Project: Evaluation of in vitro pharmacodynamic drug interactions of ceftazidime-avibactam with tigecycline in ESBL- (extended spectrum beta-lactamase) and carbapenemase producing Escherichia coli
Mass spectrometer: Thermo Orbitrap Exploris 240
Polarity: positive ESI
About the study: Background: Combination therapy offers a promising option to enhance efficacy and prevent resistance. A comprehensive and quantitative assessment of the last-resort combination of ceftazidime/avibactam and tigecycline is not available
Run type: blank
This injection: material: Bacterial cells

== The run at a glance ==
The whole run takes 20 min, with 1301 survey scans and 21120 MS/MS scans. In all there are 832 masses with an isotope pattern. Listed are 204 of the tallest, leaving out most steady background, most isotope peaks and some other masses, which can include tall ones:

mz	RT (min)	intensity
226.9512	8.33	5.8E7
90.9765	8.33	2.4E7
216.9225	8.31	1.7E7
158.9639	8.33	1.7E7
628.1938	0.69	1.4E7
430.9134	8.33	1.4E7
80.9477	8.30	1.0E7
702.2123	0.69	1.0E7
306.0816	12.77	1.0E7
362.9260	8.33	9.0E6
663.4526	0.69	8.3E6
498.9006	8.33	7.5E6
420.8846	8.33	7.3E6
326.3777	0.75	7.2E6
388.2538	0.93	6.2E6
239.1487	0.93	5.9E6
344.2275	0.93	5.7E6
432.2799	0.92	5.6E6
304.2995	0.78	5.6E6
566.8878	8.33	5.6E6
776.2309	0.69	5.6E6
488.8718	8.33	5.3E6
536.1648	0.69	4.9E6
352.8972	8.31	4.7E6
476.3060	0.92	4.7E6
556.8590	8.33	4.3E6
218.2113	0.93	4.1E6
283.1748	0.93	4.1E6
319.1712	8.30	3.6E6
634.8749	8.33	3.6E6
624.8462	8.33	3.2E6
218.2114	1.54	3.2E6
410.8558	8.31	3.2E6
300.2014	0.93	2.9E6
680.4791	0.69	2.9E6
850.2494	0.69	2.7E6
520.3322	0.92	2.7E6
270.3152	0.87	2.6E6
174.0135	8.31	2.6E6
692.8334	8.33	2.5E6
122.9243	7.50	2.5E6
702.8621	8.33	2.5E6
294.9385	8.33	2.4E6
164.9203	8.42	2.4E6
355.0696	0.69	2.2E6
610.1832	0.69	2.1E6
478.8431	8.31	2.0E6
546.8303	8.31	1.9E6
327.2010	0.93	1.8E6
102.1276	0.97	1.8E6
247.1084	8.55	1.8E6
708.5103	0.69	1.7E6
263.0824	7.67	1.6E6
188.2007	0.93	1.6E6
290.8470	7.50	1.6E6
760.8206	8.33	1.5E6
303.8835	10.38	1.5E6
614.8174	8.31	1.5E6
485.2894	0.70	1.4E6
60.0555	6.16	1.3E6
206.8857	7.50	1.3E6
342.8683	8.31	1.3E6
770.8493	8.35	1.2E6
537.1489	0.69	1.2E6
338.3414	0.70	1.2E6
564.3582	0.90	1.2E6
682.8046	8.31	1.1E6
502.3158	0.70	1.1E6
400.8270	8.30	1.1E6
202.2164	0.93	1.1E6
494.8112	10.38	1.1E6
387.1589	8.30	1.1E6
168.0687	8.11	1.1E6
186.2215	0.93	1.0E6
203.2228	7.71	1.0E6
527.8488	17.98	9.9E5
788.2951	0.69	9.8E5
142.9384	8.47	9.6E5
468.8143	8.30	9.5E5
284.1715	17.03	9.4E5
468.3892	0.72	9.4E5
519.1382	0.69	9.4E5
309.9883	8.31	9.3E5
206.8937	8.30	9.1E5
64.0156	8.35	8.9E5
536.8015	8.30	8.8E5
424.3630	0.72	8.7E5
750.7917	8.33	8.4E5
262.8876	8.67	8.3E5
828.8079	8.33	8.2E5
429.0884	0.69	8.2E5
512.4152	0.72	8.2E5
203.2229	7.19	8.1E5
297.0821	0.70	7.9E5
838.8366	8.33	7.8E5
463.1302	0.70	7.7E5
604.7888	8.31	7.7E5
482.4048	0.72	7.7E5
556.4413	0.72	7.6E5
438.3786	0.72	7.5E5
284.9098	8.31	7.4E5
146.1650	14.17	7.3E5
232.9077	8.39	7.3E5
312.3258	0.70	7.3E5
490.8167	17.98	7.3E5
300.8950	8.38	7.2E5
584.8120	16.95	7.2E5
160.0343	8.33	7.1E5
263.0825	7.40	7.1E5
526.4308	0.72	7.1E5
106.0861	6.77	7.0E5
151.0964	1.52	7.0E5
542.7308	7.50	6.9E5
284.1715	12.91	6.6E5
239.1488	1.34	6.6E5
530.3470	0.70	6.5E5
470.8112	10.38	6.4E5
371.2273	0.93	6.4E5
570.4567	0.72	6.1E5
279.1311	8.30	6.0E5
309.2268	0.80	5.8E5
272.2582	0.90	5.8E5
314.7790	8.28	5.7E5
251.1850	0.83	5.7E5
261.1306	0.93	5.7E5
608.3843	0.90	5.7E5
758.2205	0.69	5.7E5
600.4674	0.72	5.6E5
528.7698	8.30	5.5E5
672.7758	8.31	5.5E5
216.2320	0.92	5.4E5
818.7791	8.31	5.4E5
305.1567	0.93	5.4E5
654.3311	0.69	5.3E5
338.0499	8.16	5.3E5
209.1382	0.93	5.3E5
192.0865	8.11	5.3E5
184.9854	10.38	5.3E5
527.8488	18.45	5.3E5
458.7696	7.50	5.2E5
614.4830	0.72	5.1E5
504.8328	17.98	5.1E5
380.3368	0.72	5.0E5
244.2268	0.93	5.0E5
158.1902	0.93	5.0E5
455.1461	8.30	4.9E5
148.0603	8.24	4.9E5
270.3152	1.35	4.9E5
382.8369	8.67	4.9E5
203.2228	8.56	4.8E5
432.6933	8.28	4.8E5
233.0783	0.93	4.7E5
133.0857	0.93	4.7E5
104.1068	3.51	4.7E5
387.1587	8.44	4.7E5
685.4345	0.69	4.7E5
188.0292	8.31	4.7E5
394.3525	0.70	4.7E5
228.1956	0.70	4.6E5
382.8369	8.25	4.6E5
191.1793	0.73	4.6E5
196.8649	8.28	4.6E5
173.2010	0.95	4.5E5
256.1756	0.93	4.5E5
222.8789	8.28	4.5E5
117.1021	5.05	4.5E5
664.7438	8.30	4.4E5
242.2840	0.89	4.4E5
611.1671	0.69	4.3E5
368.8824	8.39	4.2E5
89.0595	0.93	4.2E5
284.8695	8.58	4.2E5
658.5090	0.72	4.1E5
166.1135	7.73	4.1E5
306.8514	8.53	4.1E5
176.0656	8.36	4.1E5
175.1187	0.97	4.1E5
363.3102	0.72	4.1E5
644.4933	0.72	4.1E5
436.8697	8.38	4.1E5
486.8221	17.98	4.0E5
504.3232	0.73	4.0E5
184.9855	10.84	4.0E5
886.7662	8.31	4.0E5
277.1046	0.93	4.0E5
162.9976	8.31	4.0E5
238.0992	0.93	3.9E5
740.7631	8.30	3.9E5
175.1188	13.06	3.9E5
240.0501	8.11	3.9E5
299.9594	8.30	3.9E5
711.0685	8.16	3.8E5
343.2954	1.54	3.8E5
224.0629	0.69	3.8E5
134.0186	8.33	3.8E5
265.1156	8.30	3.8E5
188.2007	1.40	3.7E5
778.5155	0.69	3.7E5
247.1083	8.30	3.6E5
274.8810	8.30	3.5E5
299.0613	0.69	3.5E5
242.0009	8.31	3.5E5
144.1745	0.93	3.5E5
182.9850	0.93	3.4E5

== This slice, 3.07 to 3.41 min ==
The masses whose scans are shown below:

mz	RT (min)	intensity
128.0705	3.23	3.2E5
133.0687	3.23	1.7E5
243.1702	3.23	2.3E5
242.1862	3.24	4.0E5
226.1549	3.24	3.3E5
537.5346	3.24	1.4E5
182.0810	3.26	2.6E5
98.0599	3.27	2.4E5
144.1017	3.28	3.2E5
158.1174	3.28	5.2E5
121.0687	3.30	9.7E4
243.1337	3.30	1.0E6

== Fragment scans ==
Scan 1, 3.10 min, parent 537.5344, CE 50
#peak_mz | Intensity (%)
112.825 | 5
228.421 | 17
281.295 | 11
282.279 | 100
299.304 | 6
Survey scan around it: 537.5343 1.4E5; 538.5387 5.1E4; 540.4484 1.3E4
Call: Tentatively N-[2-(hexadecanoylamino)ethyl]hexadecanamide, CCCCCCCCCCCCCCCC(=O)NCCNC(=O)CCCCCCCCCCCCCCC or a related isomer (C34H68N2O2, [M+H]+). (p = 0.51). Class: Fatty Acyls.
Peak assignments: 281.295 C18H37N2+ | 282.279 C18H36NO+
Structure candidates for C34H68N2O2 [M+H]+, most likely first: N-[2-(hexadecanoylamino)ethyl]hexadecanamide, CCCCCCCCCCCCCCCC(=O)NCCNC(=O)CCCCCCCCCCCCCCC: 0.42 | 2-hexyl-N-[2-(2-hexyldecanoylamino)ethyl]decanamide, CCCCCCCCC(CCCCCC)C(=O)NCCNC(=O)C(CCCCCC)CCCCCCCC: 0.04 | something else: 0.54

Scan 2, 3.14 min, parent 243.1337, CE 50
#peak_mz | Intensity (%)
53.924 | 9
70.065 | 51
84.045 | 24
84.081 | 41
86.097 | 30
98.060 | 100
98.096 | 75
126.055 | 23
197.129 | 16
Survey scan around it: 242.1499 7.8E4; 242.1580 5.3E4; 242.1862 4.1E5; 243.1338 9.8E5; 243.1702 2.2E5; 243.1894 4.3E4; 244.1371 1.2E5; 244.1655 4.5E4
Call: Ion formula C11H19N2O4+; adduct and structure open. (p = 0.99).
Peak assignments: 70.065 C4H8N+ (C7H11NO4 lost) | 84.045 C4H6NO+ (C7H13NO3 lost) | 84.081 C5H10N+ (C6H9NO4 lost) | 86.097 C5H12N+ (C6H7NO4 lost) | 98.060 C5H8NO+ (C6H11NO3 lost) | 98.096 C6H12N+ (C5H7NO4 lost) | 126.055 C6H8NO2+ (C5H11NO2 lost) | 197.129 C10H17N2O2+ (CH2O2 lost)

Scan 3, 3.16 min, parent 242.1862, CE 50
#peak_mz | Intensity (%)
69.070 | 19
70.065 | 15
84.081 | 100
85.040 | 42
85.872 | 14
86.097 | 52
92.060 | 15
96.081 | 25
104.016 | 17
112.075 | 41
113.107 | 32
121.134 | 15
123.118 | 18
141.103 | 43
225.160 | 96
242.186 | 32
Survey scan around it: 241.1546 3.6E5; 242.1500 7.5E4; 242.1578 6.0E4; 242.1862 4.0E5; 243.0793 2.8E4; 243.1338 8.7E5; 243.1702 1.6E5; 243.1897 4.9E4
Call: Ion formula C12H24N3O2+; adduct and structure open. (p = 0.98).
Peak assignments: 69.070 C5H9+ (C7H15N3O2 lost) | 70.065 C4H8N+ (C8H16N2O2 lost) | 84.081 C5H10N+ (C7H14N2O2 lost) | 85.040 C3H5N2O+ (C9H19NO lost) | 86.097 C5H12N+ (C7H12N2O2 lost) | 96.081 C6H10N+ (C6H14N2O2 lost) | 112.075 C6H10NO+ (C6H14N2O lost) | 113.107 C6H13N2+ (C6H11NO2 lost) | 141.103 C7H13N2O+ (C5H11NO lost) | 225.160 C12H21N2O2+ (NH3 lost) | 242.186 precursor

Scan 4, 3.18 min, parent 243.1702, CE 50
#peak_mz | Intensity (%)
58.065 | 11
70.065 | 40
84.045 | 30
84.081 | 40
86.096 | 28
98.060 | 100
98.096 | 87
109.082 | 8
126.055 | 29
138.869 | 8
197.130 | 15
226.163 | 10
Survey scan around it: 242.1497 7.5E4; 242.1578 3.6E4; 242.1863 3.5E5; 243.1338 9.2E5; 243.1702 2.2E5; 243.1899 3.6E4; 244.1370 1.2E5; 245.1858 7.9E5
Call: Ion formula C12H23N2O3+; adduct and structure open. (p = 0.96).
Peak assignments: 58.065 C3H8N+ (C9H15NO3 lost) | 70.065 C4H8N+ (C8H15NO3 lost) | 84.045 C4H6NO+ (C8H17NO2 lost) | 84.081 C5H10N+ (C7H13NO3 lost) | 86.096 C5H12N+ (C7H11NO3 lost) | 98.060 C5H8NO+ (C7H15NO2 lost) | 98.096 C6H12N+ (C6H11NO3 lost) | 126.055 C6H8NO2+ (C6H15NO lost)

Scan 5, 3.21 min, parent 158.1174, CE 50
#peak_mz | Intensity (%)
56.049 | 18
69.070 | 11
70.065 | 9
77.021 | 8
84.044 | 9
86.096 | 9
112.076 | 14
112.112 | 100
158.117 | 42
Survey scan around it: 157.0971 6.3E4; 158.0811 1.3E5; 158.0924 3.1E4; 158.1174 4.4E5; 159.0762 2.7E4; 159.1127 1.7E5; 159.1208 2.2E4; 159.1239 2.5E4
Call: Ion C8H16NO2+, likely [M+H]+ of C8H15NO2; structure open. (p = 0.83). Class: Carboxylic acids and derivatives.
Peak assignments: 56.049 C3H6N+ (C5H10O2 lost) | 69.070 C5H9+ (C3H7NO2 lost) | 70.065 C4H8N+ (C4H8O2 lost) | 84.044 C4H6NO+ (C4H10O lost) | 86.096 C5H12N+ (C3H4O2 lost) | 112.076 C6H10NO+ (C2H6O lost) | 112.112 C7H14N+ (CH2O2 lost) | 158.117 precursor
Structure candidates for C8H15NO2 [M+H]+, most likely first: 2-(ethenylamino)-4-methylpentanoic acid, C=CNC(CC(C)C)C(=O)O: 0.15 | 2-methyl-4-(2-methylpropyl)-1,3-oxazolidin-5-one, CC(C)CC1NC(C)OC1=O: 0.09 | 2-(pentylideneamino)propanoic acid, CCCCC=NC(C)C(=O)O: 0.06 | C=CNC(C(=O)O)C(C)CC (in silico): 0.05 | something else: 0.65

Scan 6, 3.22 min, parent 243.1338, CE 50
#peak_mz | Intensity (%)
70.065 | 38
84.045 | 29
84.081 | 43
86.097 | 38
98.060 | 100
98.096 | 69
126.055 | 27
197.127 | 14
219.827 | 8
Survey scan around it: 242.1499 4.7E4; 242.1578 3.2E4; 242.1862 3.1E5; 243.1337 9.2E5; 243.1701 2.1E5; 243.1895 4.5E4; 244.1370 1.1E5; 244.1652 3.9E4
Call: Ion formula C11H19N2O4+; adduct and structure open. (p = 0.99).
Peak assignments: 70.065 C4H8N+ (C7H11NO4 lost) | 84.045 C4H6NO+ (C7H13NO3 lost) | 84.081 C5H10N+ (C6H9NO4 lost) | 86.097 C5H12N+ (C6H7NO4 lost) | 98.060 C5H8NO+ (C6H11NO3 lost) | 98.096 C6H12N+ (C5H7NO4 lost) | 126.055 C6H8NO2+ (C5H11NO2 lost)

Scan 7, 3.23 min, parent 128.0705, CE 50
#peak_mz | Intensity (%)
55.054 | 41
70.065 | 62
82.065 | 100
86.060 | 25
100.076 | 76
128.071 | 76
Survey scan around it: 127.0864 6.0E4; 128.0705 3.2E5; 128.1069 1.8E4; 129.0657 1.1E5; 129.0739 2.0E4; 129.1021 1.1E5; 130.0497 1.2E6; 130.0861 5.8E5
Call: Ion C6H10NO2+, likely [M+H]+ of C6H9NO2; structure open. (p = 0.72).
Peak assignments: 55.054 C4H7+ (C2H3NO2 lost) | 70.065 C4H8N+ (C2H2O2 lost) | 82.065 C5H8N+ (CH2O2 lost) | 86.060 C4H8NO+ (C2H2O lost) | 100.076 C5H10NO+ (CO lost) | 128.071 precursor

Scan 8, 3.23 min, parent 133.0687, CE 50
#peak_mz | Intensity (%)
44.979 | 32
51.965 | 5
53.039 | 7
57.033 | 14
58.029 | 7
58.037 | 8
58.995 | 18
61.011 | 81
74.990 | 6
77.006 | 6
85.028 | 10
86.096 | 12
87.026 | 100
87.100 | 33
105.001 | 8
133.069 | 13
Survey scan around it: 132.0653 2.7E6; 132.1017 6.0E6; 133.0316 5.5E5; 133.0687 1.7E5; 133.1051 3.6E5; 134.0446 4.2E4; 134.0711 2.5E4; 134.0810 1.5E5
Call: Ion formula C5H10NO3+; adduct and structure open. What was isolated is the M+1 isotope of that ion. The spectrum may be mixed.

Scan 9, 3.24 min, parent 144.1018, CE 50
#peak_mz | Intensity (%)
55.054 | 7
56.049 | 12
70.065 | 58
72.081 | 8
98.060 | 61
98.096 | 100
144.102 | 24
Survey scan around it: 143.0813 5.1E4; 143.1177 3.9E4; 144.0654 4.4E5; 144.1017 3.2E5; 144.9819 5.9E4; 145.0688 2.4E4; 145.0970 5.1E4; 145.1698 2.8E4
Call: Ion formula C7H14NO2+; adduct and structure open. (p = 1.00).
Peak assignments: 55.054 C4H7+ (C3H7NO2 lost) | 56.049 C3H6N+ (C4H8O2 lost) | 70.065 C4H8N+ (C3H6O2 lost) | 72.081 C4H10N+ (C3H4O2 lost) | 98.060 C5H8NO+ (C2H6O lost) | 98.096 C6H12N+ (CH2O2 lost) | 144.102 precursor

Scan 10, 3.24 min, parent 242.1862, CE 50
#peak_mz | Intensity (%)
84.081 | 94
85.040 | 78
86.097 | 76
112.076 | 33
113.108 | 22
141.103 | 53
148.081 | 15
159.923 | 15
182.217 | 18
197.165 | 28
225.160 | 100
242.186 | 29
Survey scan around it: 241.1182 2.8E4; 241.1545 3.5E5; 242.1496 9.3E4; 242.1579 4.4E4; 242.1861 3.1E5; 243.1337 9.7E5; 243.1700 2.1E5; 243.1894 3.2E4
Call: Ion formula C12H24N3O2+; adduct and structure open. (p = 0.98).
Peak assignments: 84.081 C5H10N+ (C7H14N2O2 lost) | 85.040 C3H5N2O+ (C9H19NO lost) | 86.097 C5H12N+ (C7H12N2O2 lost) | 112.076 C6H10NO+ (C6H14N2O lost) | 113.108 C6H13N2+ (C6H11NO2 lost) | 141.103 C7H13N2O+ (C5H11NO lost) | 197.165 C11H21N2O+ (CH3NO lost) | 225.160 C12H21N2O2+ (NH3 lost) | 242.186 precursor

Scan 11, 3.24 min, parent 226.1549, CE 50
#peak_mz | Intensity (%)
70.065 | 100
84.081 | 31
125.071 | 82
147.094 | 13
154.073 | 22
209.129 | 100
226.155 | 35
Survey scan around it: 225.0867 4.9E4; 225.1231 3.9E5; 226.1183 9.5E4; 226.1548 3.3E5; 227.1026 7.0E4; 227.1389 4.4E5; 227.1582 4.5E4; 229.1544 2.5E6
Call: Ion formula C11H20N3O2+; adduct and structure open. (p = 0.99). Class: Carboxylic acids and derivatives.
Peak assignments: 70.065 C4H8N+ (C7H12N2O2 lost) | 84.081 C5H10N+ (C6H10N2O2 lost) | 125.071 C6H9N2O+ (C5H11NO lost) | 209.129 C11H17N2O2+ (NH3 lost) | 226.155 precursor

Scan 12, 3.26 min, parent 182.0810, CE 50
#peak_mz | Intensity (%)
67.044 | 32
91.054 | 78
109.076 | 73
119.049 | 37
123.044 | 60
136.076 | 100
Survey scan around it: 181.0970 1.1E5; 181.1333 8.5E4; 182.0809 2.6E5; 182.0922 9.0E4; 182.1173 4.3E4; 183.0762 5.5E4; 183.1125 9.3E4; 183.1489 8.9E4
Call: Best structure, with high confidence: Tyrosine, NC(Cc1ccc(O)cc1)C(=O)O (C9H11NO3, [M+H]+). (p = 0.91). Class: Carboxylic acids and derivatives.
Peak assignments: 91.054 C7H7+ benzyl/tropylium | 119.049 C8H7O+ (CH5NO2 lost) | 123.044 C7H7O2+ (C2H5NO lost) | 136.076 C8H10NO+ tyrosine immonium
Structure candidates for C9H11NO3 [M+H]+, most likely first: Tyrosine, NC(Cc1ccc(O)cc1)C(=O)O: 0.91 | something else: 0.09

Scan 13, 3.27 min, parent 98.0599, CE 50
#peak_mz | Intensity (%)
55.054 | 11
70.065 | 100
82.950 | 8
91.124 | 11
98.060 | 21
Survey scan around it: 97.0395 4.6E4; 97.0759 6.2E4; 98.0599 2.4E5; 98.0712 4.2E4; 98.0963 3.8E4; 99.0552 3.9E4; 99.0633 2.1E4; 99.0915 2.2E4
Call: Ion formula C5H8NO+; adduct and structure open. (p = 1.00).
Peak assignments: 55.054 C4H7+ (HNCO lost) | 70.065 C4H8N+ (CO lost) | 98.060 precursor
Structure candidates for C5H9NO2 [M+H-H2O]+, most likely first: Proline, O=C(O)C1CCCN1: 0.11 | something else: 0.89

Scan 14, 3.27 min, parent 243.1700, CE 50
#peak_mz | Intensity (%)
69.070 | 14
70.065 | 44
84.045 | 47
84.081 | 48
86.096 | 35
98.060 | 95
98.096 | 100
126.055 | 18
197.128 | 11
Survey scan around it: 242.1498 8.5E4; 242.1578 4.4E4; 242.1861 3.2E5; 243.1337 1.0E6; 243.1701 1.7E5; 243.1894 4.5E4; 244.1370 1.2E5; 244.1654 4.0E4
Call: Ion formula C12H23N2O3+; adduct and structure open. (p = 0.96).
Peak assignments: 69.070 C5H9+ (C7H14N2O3 lost) | 70.065 C4H8N+ (C8H15NO3 lost) | 84.045 C4H6NO+ (C8H17NO2 lost) | 84.081 C5H10N+ (C7H13NO3 lost) | 86.096 C5H12N+ (C7H11NO3 lost) | 98.060 C5H8NO+ (C7H15NO2 lost) | 98.096 C6H12N+ (C6H11NO3 lost) | 126.055 C6H8NO2+ (C6H15NO lost) | 197.128 C10H17N2O2+ (C2H6O lost)

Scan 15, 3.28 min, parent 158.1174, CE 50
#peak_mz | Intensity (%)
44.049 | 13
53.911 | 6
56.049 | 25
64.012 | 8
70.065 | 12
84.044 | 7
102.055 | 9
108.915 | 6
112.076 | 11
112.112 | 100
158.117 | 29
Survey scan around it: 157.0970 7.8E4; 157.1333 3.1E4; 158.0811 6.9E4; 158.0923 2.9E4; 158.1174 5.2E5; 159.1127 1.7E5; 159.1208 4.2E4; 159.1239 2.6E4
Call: Ion C8H16NO2+, likely [M+H]+ of C8H15NO2; structure open. (p = 0.82). Class: Carboxylic acids and derivatives.
Peak assignments: 44.049 C2H6N+ (C6H10O2 lost) | 56.049 C3H6N+ (C5H10O2 lost) | 70.065 C4H8N+ (C4H8O2 lost) | 84.044 C4H6NO+ (C4H10O lost) | 102.055 C4H8NO2+ (C4H8 lost) | 112.076 C6H10NO+ (C2H6O lost) | 112.112 C7H14N+ (CH2O2 lost) | 158.117 precursor
Structure candidates for C8H15NO2 [M+H]+, most likely first: 2-(ethenylamino)-4-methylpentanoic acid, C=CNC(CC(C)C)C(=O)O: 0.15 | 2-methyl-4-(2-methylpropyl)-1,3-oxazolidin-5-one, CC(C)CC1NC(C)OC1=O: 0.09 | 2-(pentylideneamino)propanoic acid, CCCCC=NC(C)C(=O)O: 0.06 | C=CNC(C(=O)O)C(C)CC (in silico): 0.05 | something else: 0.65

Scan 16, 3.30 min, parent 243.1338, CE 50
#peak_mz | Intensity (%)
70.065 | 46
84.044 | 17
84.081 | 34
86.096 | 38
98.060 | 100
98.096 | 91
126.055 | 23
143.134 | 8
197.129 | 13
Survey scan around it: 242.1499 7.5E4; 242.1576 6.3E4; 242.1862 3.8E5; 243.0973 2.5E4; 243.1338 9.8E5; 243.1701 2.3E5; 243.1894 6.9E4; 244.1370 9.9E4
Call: Ion formula C11H19N2O4+; adduct and structure open. (p = 0.99).
Peak assignments: 70.065 C4H8N+ (C7H11NO4 lost) | 84.044 C4H6NO+ (C7H13NO3 lost) | 84.081 C5H10N+ (C6H9NO4 lost) | 86.096 C5H12N+ (C6H7NO4 lost) | 98.060 C5H8NO+ (C6H11NO3 lost) | 98.096 C6H12N+ (C5H7NO4 lost) | 126.055 C6H8NO2+ (C5H11NO2 lost) | 197.129 C10H17N2O2+ (CH2O2 lost)

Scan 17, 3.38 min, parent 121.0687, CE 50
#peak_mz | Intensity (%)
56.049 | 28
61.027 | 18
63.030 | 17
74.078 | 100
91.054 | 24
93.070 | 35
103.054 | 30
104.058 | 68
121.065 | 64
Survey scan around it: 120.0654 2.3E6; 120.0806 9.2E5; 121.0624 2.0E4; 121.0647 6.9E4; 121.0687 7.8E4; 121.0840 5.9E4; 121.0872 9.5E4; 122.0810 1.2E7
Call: Ion formula C4H10NO3+; adduct and structure open. What was isolated is the M+1 isotope of that ion. The spectrum may be mixed.

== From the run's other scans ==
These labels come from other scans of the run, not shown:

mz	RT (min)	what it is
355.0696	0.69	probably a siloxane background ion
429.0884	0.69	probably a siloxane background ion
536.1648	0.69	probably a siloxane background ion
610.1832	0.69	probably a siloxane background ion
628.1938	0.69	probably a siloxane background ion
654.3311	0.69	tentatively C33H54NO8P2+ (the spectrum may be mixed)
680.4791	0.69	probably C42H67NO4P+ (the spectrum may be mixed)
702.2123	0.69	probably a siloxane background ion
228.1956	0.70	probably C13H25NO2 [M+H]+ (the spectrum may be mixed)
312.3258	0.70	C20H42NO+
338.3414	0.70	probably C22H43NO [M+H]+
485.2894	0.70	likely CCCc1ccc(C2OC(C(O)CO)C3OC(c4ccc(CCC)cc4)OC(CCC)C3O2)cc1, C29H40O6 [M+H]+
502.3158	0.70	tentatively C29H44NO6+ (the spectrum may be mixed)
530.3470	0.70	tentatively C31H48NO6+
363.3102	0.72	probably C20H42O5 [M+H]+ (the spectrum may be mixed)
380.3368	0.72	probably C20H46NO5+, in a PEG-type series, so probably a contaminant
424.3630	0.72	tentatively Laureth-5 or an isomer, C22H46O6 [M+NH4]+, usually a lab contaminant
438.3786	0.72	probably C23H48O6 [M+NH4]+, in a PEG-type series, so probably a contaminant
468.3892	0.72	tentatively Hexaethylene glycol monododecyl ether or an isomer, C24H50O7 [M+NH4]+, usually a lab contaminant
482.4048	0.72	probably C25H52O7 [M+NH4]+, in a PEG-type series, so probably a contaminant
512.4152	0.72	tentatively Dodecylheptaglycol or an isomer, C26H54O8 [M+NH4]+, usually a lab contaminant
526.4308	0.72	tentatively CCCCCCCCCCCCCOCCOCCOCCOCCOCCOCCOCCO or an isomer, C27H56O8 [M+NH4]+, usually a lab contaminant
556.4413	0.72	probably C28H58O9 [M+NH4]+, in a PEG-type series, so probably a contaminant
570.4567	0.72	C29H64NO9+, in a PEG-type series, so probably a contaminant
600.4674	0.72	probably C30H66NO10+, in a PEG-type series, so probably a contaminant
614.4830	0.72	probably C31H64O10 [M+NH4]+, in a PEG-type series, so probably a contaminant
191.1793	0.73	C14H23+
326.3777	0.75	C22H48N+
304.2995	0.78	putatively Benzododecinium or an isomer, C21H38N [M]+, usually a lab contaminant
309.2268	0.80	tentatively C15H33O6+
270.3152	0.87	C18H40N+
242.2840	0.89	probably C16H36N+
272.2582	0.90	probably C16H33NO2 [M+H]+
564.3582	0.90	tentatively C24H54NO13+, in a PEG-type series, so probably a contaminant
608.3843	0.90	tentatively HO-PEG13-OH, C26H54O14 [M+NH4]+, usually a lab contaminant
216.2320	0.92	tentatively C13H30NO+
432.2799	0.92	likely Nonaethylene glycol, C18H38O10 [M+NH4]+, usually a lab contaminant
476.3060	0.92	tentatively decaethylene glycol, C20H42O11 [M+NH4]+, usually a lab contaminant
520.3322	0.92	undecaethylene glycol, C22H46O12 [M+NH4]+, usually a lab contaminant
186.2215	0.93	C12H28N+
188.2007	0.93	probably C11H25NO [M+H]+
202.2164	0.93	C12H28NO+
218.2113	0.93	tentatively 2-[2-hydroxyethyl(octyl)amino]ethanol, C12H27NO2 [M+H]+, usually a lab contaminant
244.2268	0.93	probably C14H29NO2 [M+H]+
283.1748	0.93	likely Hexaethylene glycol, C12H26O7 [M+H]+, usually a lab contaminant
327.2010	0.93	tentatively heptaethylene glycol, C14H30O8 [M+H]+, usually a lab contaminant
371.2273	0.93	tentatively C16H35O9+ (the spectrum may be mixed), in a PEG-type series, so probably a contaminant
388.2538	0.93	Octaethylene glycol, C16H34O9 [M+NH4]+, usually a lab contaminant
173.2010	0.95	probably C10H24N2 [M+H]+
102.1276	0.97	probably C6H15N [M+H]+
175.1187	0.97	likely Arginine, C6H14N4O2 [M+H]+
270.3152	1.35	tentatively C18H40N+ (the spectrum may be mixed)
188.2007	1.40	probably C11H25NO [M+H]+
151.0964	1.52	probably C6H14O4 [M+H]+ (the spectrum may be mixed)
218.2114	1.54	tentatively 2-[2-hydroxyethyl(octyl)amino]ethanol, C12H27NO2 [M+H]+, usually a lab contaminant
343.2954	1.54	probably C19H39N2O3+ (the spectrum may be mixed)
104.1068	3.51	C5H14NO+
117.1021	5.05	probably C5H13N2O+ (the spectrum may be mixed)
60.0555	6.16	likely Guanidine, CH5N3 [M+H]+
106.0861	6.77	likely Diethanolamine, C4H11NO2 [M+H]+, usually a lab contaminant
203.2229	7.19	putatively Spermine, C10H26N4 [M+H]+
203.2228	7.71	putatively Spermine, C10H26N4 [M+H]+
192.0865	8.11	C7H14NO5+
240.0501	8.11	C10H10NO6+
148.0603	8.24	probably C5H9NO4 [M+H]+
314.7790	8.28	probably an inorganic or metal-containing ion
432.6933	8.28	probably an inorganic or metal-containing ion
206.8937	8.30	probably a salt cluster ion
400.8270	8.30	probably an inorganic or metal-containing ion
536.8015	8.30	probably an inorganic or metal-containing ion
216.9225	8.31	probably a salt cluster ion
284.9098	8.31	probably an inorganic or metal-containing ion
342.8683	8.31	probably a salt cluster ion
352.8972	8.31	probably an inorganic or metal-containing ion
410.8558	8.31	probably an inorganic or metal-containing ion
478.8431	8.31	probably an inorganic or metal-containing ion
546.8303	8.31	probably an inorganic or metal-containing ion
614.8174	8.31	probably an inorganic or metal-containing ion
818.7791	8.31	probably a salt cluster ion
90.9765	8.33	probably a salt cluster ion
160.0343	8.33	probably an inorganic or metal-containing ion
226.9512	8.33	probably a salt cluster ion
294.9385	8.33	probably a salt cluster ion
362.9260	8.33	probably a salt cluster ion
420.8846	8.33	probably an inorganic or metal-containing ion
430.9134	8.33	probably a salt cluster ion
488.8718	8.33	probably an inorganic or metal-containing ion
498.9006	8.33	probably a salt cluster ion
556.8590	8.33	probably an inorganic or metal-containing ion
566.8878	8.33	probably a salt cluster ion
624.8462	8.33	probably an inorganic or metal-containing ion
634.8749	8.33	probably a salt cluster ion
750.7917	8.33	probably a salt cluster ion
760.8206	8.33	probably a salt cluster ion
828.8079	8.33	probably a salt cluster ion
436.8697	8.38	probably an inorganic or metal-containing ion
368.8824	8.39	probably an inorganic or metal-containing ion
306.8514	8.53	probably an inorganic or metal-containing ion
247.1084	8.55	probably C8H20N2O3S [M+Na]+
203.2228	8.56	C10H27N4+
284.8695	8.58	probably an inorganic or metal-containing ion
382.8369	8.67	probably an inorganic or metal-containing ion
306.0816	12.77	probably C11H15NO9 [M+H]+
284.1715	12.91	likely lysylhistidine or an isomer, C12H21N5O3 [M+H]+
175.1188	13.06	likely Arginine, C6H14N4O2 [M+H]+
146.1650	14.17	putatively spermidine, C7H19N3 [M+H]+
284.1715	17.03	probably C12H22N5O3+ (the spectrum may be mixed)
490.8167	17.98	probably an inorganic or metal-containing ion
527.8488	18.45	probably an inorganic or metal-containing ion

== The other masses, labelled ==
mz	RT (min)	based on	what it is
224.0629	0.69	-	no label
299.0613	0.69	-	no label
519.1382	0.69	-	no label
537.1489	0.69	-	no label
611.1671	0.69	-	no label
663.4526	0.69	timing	probably [M+H]+ of the molecule that gives 680.4791 (C42H63O4P)
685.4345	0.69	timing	probably [M+Na]+ of the molecule that gives 680.4791 (C42H63O4P)
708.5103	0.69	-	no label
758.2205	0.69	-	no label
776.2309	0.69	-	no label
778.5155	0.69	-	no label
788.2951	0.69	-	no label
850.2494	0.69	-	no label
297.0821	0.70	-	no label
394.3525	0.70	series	probably a PEG-type polymer or detergent, in a series with steps of C2H4O
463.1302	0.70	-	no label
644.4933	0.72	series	probably a PEG-type polymer or detergent, in a series with steps of C2H4O
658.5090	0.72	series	probably a PEG-type polymer or detergent, in a series with steps of C2H4O
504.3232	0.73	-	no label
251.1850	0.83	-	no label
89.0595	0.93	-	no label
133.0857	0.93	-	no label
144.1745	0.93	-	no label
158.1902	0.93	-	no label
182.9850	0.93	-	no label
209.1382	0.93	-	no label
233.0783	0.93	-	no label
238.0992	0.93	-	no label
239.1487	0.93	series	probably a PEG-type polymer or detergent, in a series with steps of C2H4O
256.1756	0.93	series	probably a PEG-type polymer or detergent, in a series with steps of C2H4O
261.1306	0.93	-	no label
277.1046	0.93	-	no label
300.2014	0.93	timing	probably [M+NH4]+ of the molecule that gives 283.1748 (likely Hexaethylene glycol), usually a lab contaminant
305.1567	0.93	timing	probably [M+Na]+ of the molecule that gives 283.1748 (likely Hexaethylene glycol), usually a lab contaminant
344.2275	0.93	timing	probably [M+NH4]+ of the molecule that gives 327.2010 (tentatively heptaethylene glycol), usually a lab contaminant
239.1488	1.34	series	probably a PEG-type polymer or detergent, in a series with steps of C2H4O
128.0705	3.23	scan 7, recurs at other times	probably C6H9NO2 [M+H]+ (perhaps background, or a peak's tail)
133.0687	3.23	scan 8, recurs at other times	perhaps an isotope peak of C5H10NO3+ (perhaps background, or a peak's tail)
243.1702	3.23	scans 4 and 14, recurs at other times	C12H23N2O3+ (perhaps background, or a peak's tail)
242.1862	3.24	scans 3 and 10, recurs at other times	C12H24N3O2+ (perhaps background, or a peak's tail)
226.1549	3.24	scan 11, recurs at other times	C11H20N3O2+ (perhaps background, or a peak's tail)
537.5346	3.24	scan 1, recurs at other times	tentatively N-[2-(hexadecanoylamino)ethyl]hexadecanamide or an isomer, C34H68N2O2 [M+H]+, usually a lab contaminant (perhaps background, or a peak's tail)
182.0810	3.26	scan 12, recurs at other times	Tyrosine, C9H11NO3 [M+H]+ (perhaps background, or a peak's tail)
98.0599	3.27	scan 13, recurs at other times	C5H8NO+ (perhaps background, or a peak's tail)
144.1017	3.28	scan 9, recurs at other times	C7H14NO2+ (perhaps background, or a peak's tail)
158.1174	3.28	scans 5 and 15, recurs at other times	probably C8H15NO2 [M+H]+ (perhaps background, or a peak's tail)
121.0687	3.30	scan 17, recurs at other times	perhaps an isotope peak of C4H10NO3+ (perhaps background, or a peak's tail)
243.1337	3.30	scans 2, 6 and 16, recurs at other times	C11H19N2O4+ (perhaps background, or a peak's tail)
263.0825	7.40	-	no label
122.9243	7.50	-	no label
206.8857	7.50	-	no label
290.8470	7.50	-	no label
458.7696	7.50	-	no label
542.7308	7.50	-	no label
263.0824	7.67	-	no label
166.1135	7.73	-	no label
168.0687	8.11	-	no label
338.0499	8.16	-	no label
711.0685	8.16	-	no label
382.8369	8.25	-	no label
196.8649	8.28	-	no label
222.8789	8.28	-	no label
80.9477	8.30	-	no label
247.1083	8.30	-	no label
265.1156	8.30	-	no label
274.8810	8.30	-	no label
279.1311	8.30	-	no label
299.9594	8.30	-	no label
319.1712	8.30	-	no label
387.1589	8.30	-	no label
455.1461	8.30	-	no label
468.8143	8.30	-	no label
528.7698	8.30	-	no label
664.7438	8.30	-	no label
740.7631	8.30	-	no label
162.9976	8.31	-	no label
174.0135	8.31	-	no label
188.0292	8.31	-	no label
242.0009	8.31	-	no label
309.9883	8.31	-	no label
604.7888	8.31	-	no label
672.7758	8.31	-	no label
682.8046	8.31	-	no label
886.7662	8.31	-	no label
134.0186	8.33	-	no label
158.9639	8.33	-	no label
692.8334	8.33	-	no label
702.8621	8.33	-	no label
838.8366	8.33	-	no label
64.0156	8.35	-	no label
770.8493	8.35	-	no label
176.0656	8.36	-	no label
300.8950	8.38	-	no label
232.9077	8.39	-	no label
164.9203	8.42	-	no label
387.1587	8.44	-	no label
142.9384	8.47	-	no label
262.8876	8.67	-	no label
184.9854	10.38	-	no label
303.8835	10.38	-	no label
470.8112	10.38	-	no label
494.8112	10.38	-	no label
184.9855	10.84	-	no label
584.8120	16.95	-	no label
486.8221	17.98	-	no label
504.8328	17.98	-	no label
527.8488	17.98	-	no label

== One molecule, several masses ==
- At 0.69 min, 3 masses probably come from one molecule, C42H63O4P: 680.4791 [M+NH4]+, 663.4526 [M+H]+ and 685.4345 [M+Na]+.
- At 0.93 min, 3 masses probably come from one molecule, likely Hexaethylene glycol (C12H26O7), usually a lab contaminant: 283.1748 [M+H]+, 305.1567 [M+Na]+ and 300.2014 [M+NH4]+.
- At 0.93 min, 2 masses probably come from one molecule, tentatively heptaethylene glycol (C14H30O8), usually a lab contaminant: 327.2010 [M+H]+ and 344.2275 [M+NH4]+.